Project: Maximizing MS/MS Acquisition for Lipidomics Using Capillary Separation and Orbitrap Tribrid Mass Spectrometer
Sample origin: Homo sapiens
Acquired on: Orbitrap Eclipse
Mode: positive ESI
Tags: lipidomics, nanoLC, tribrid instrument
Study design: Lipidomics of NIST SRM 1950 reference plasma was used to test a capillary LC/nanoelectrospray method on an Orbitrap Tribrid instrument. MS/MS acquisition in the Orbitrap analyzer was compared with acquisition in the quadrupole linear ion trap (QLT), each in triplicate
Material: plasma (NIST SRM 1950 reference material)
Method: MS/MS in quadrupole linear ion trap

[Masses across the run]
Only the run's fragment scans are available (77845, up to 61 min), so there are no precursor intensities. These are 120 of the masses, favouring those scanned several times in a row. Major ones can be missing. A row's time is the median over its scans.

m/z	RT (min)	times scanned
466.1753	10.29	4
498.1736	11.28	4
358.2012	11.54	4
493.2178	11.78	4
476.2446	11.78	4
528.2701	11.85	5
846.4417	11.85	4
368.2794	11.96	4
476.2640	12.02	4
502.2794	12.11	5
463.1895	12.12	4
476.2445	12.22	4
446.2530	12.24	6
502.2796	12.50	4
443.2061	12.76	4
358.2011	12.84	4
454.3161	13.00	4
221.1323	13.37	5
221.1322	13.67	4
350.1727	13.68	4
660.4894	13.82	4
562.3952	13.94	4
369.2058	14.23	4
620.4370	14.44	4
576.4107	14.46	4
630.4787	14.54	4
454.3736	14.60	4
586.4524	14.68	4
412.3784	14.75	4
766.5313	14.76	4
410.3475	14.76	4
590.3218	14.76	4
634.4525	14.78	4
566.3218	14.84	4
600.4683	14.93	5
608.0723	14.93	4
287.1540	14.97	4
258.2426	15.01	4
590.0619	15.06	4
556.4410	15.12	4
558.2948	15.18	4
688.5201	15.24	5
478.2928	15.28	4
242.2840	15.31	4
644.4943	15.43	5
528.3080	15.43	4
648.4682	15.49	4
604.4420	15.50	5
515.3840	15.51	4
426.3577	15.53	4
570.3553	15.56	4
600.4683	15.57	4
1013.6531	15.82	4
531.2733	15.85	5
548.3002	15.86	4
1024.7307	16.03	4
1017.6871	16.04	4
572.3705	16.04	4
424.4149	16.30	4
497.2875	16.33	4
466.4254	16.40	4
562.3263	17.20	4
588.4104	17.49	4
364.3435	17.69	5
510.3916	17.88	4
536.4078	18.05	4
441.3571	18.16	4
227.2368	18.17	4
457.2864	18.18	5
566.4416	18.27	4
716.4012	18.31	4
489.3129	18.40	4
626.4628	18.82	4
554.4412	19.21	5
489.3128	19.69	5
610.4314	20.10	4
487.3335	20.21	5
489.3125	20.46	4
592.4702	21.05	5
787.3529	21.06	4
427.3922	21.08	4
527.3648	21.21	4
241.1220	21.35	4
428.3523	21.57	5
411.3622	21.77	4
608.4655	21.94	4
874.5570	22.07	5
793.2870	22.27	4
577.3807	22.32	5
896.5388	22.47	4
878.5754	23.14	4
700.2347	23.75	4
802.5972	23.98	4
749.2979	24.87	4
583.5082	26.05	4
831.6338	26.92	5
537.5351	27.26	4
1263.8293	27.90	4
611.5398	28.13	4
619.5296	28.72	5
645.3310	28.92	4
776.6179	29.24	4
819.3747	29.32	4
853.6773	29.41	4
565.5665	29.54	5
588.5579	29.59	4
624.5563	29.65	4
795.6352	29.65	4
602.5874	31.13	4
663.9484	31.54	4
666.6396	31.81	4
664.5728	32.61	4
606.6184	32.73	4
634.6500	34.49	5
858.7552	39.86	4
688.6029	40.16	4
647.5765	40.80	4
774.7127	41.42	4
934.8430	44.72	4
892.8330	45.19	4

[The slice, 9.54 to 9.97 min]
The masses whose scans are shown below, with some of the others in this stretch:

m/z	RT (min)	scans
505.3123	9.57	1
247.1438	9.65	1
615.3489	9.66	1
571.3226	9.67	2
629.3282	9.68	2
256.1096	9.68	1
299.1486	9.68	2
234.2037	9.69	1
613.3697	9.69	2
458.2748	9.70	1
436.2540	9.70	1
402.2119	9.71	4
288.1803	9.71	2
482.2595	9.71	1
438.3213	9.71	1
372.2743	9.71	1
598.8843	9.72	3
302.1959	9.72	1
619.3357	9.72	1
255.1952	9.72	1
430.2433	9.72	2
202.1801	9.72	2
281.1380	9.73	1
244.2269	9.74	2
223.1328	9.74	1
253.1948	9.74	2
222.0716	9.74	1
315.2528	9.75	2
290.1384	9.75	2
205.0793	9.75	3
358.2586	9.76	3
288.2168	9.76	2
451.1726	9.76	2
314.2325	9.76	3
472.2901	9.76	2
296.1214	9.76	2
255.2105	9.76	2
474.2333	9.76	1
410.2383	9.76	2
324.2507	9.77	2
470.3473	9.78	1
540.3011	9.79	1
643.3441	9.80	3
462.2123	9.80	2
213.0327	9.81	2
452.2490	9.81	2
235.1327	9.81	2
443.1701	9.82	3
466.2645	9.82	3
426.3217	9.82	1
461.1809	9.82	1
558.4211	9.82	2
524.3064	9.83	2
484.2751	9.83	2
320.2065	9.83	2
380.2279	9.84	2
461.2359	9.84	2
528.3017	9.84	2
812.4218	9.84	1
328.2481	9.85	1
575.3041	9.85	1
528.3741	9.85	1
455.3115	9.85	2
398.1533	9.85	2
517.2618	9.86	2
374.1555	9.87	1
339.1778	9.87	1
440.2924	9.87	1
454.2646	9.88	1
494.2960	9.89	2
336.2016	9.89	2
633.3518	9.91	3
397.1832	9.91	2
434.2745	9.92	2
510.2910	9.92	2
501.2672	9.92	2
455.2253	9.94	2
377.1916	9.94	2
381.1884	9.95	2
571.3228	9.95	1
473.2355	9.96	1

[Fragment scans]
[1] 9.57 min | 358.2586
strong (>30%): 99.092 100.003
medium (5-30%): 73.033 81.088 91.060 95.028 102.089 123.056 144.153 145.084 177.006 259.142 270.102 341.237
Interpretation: Ion formula probably C19H36NO5+. A better scan would help confirm this. Some main peaks are unassigned, so the spectrum may be mixed.

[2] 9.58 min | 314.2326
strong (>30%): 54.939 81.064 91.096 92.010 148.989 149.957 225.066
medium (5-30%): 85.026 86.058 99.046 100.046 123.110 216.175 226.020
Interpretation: Ion formula probably C17H32NO4+. Some main peaks are unassigned, so the spectrum may be mixed.

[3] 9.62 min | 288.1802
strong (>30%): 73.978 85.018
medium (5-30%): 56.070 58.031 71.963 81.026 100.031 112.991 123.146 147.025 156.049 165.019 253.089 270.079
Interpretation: Composition C14H26NO5+; not identified further. A better scan would help confirm this. Some main peaks are unassigned, so the spectrum may be mixed.

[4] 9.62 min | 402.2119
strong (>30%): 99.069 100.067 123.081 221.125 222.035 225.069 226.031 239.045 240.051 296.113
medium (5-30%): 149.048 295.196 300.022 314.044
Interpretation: Reads as siloxane background ion. A better scan would help confirm this.

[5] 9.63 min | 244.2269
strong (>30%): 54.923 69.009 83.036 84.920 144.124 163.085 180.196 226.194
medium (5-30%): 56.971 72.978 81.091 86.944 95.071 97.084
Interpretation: Ion formula probably C14H30NO2+.

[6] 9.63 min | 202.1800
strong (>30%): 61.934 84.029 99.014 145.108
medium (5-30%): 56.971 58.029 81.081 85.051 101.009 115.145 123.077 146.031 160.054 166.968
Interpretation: Ion formula probably C11H24NO2+. Some main peaks are unassigned, so the spectrum may be mixed.

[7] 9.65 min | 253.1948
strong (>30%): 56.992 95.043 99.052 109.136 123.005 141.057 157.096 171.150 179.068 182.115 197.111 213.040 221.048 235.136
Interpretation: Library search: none. No formula scored well.

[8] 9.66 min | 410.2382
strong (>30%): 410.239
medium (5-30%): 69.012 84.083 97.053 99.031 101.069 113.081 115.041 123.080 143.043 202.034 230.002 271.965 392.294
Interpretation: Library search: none. No formula scored well.

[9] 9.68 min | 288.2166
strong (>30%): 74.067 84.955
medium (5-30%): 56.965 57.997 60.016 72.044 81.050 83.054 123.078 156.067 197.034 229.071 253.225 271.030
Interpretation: Ion formula probably C15H30NO4+. Some main peaks are unassigned, so the spectrum may be mixed.

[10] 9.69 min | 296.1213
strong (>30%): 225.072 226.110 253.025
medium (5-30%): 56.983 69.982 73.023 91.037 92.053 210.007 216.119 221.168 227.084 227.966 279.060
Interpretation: Composition C17H18N3S+; not identified further. A better scan would help confirm this. Some main peaks are unassigned, so the spectrum may be mixed.

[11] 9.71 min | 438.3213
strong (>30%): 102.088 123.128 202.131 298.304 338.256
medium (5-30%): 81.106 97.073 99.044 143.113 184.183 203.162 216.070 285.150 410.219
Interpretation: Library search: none. No formula scored well.

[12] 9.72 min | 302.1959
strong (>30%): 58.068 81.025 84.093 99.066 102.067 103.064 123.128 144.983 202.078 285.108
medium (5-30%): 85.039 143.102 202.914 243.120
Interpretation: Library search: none. No formula scored well.

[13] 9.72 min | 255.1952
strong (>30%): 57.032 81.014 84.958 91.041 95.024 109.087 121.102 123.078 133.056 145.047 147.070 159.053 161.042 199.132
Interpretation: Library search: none. No formula scored well. Losses from the precursor: C4H8 to 199.132.

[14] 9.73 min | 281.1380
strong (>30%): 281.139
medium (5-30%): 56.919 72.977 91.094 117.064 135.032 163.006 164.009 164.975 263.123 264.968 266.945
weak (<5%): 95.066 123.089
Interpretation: Ion formula probably C15H21O5+. A better scan would help confirm this.

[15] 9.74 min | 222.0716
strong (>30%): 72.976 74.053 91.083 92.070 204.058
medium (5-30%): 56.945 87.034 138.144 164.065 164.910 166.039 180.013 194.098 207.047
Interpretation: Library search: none. No formula scored well.

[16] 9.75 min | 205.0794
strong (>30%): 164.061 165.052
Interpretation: Ion formula probably C11H13N2S+. Some main peaks are unassigned, so the spectrum may be mixed.

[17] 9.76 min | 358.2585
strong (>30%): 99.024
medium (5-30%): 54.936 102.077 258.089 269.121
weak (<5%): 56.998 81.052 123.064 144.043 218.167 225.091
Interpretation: Ion formula probably C19H36NO5+. A better scan would help confirm this.

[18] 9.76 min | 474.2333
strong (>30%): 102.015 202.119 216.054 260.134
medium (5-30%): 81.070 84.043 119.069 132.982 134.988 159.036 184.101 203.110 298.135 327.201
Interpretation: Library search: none. No formula scored well.

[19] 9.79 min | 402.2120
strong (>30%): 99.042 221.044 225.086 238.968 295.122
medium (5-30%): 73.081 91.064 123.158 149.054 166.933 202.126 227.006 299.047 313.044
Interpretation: Reads as siloxane background ion. A better scan would help confirm this.

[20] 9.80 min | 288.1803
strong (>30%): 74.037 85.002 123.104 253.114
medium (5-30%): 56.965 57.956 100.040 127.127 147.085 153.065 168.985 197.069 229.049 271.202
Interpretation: Ion formula probably C14H26NO5+. A better scan would help confirm this.

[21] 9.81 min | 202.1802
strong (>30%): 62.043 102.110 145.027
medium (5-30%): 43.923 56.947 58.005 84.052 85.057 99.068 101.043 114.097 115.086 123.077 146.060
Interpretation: Ion formula probably C11H24NO2+. Some main peaks are unassigned, so the spectrum may be mixed.

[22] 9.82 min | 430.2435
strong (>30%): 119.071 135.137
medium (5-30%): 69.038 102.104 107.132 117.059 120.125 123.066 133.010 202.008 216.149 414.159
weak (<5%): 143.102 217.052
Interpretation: Ion formula probably C21H36NO8+.

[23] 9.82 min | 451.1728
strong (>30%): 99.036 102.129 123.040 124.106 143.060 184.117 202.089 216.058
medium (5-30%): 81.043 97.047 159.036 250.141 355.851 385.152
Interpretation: Ion formula probably C24H28NaO7+. Another ion of the same compound would help confirm this. Some main peaks are unassigned, so the spectrum may be mixed.

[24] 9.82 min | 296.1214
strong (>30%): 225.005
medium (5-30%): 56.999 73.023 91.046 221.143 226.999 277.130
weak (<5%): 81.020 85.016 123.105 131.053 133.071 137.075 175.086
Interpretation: Composition C17H18N3S+; not identified further. A better scan would help confirm this. Some main peaks are unassigned, so the spectrum may be mixed.

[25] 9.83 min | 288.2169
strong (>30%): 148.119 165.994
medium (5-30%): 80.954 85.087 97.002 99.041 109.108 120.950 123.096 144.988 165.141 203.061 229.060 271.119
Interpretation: Ion formula probably C15H30NO4+. Some main peaks are unassigned, so the spectrum may be mixed.

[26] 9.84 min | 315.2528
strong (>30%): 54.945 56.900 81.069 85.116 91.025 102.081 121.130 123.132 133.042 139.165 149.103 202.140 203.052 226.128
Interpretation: Ion formula probably C18H35O4+. Some main peaks are unassigned, so the spectrum may be mixed.

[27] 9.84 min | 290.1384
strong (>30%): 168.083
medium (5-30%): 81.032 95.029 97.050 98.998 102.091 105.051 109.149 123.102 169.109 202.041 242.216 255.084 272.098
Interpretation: Ion formula probably C16H20NO4+. A better scan would help confirm this. Some main peaks are unassigned, so the spectrum may be mixed.

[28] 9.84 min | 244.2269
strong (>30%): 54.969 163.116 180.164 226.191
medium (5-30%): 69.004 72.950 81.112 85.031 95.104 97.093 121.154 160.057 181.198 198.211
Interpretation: Ion formula probably C14H30NO2+. Some main peaks are unassigned, so the spectrum may be mixed.

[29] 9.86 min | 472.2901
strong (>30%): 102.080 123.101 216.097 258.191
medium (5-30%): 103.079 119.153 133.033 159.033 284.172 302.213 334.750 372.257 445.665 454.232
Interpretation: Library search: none. No formula scored well.

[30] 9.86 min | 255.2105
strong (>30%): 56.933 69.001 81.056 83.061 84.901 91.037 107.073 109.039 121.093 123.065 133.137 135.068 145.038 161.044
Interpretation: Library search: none. No formula scored well.

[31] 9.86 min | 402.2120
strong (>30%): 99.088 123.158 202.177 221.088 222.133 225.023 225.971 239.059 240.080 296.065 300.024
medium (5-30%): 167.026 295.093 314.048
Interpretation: Reads as siloxane background ion. A better scan would help confirm this.

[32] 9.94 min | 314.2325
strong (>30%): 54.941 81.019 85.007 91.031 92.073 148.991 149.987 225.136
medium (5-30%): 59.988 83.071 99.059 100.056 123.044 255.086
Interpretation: Ion formula probably C17H32NO4+. Some main peaks are unassigned, so the spectrum may be mixed.

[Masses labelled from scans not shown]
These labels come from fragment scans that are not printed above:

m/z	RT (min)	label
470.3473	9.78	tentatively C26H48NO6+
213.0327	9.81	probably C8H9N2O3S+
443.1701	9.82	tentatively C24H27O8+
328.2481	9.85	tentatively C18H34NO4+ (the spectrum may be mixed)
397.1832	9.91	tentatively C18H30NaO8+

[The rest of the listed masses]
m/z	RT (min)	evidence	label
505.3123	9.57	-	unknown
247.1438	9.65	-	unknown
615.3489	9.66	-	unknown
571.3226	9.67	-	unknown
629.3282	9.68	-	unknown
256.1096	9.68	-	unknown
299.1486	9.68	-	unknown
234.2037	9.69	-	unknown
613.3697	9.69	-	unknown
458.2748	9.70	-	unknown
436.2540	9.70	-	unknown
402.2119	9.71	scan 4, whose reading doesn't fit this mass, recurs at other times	unknown (perhaps background, or a peak's tail)
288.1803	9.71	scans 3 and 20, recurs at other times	probably C14H26NO5+ (the spectrum may be mixed) (perhaps background, or a peak's tail)
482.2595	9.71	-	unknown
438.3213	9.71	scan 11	unknown
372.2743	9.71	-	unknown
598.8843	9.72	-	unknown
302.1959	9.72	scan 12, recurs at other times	unknown (perhaps background, or a peak's tail)
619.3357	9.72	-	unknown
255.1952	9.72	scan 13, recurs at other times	unknown (perhaps background, or a peak's tail)
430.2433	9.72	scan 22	tentatively C21H36NO8+
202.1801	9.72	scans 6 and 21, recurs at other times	tentatively C11H24NO2+ (the spectrum may be mixed) (perhaps background, or a peak's tail)
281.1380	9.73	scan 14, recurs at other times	tentatively C15H21O5+ (perhaps background, or a peak's tail)
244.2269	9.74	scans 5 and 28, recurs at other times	tentatively C14H30NO2+ (perhaps background, or a peak's tail)
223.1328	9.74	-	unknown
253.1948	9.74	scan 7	unknown
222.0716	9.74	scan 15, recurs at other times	unknown (perhaps background, or a peak's tail)
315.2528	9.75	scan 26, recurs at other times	tentatively C18H35O4+ (the spectrum may be mixed) (perhaps background, or a peak's tail)
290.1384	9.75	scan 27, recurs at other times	tentatively C16H20NO4+ (the spectrum may be mixed) (perhaps background, or a peak's tail)
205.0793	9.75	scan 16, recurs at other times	tentatively C11H13N2S+ (the spectrum may be mixed) (perhaps background, or a peak's tail)
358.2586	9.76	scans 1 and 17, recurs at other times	tentatively C19H36NO5+ (the spectrum may be mixed) (perhaps background, or a peak's tail)
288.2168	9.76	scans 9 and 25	tentatively C15H30NO4+ (the spectrum may be mixed)
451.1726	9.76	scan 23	tentatively C24H28NaO7+ (the spectrum may be mixed)
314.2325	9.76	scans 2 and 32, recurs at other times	tentatively C17H32NO4+ (the spectrum may be mixed) (perhaps background, or a peak's tail)
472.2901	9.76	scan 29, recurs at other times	unknown (perhaps background, or a peak's tail)
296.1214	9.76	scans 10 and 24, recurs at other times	probably C17H18N3S+ (the spectrum may be mixed) (perhaps background, or a peak's tail)
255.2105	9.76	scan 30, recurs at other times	unknown (perhaps background, or a peak's tail)
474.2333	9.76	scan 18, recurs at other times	unknown (perhaps background, or a peak's tail)
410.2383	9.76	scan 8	unknown
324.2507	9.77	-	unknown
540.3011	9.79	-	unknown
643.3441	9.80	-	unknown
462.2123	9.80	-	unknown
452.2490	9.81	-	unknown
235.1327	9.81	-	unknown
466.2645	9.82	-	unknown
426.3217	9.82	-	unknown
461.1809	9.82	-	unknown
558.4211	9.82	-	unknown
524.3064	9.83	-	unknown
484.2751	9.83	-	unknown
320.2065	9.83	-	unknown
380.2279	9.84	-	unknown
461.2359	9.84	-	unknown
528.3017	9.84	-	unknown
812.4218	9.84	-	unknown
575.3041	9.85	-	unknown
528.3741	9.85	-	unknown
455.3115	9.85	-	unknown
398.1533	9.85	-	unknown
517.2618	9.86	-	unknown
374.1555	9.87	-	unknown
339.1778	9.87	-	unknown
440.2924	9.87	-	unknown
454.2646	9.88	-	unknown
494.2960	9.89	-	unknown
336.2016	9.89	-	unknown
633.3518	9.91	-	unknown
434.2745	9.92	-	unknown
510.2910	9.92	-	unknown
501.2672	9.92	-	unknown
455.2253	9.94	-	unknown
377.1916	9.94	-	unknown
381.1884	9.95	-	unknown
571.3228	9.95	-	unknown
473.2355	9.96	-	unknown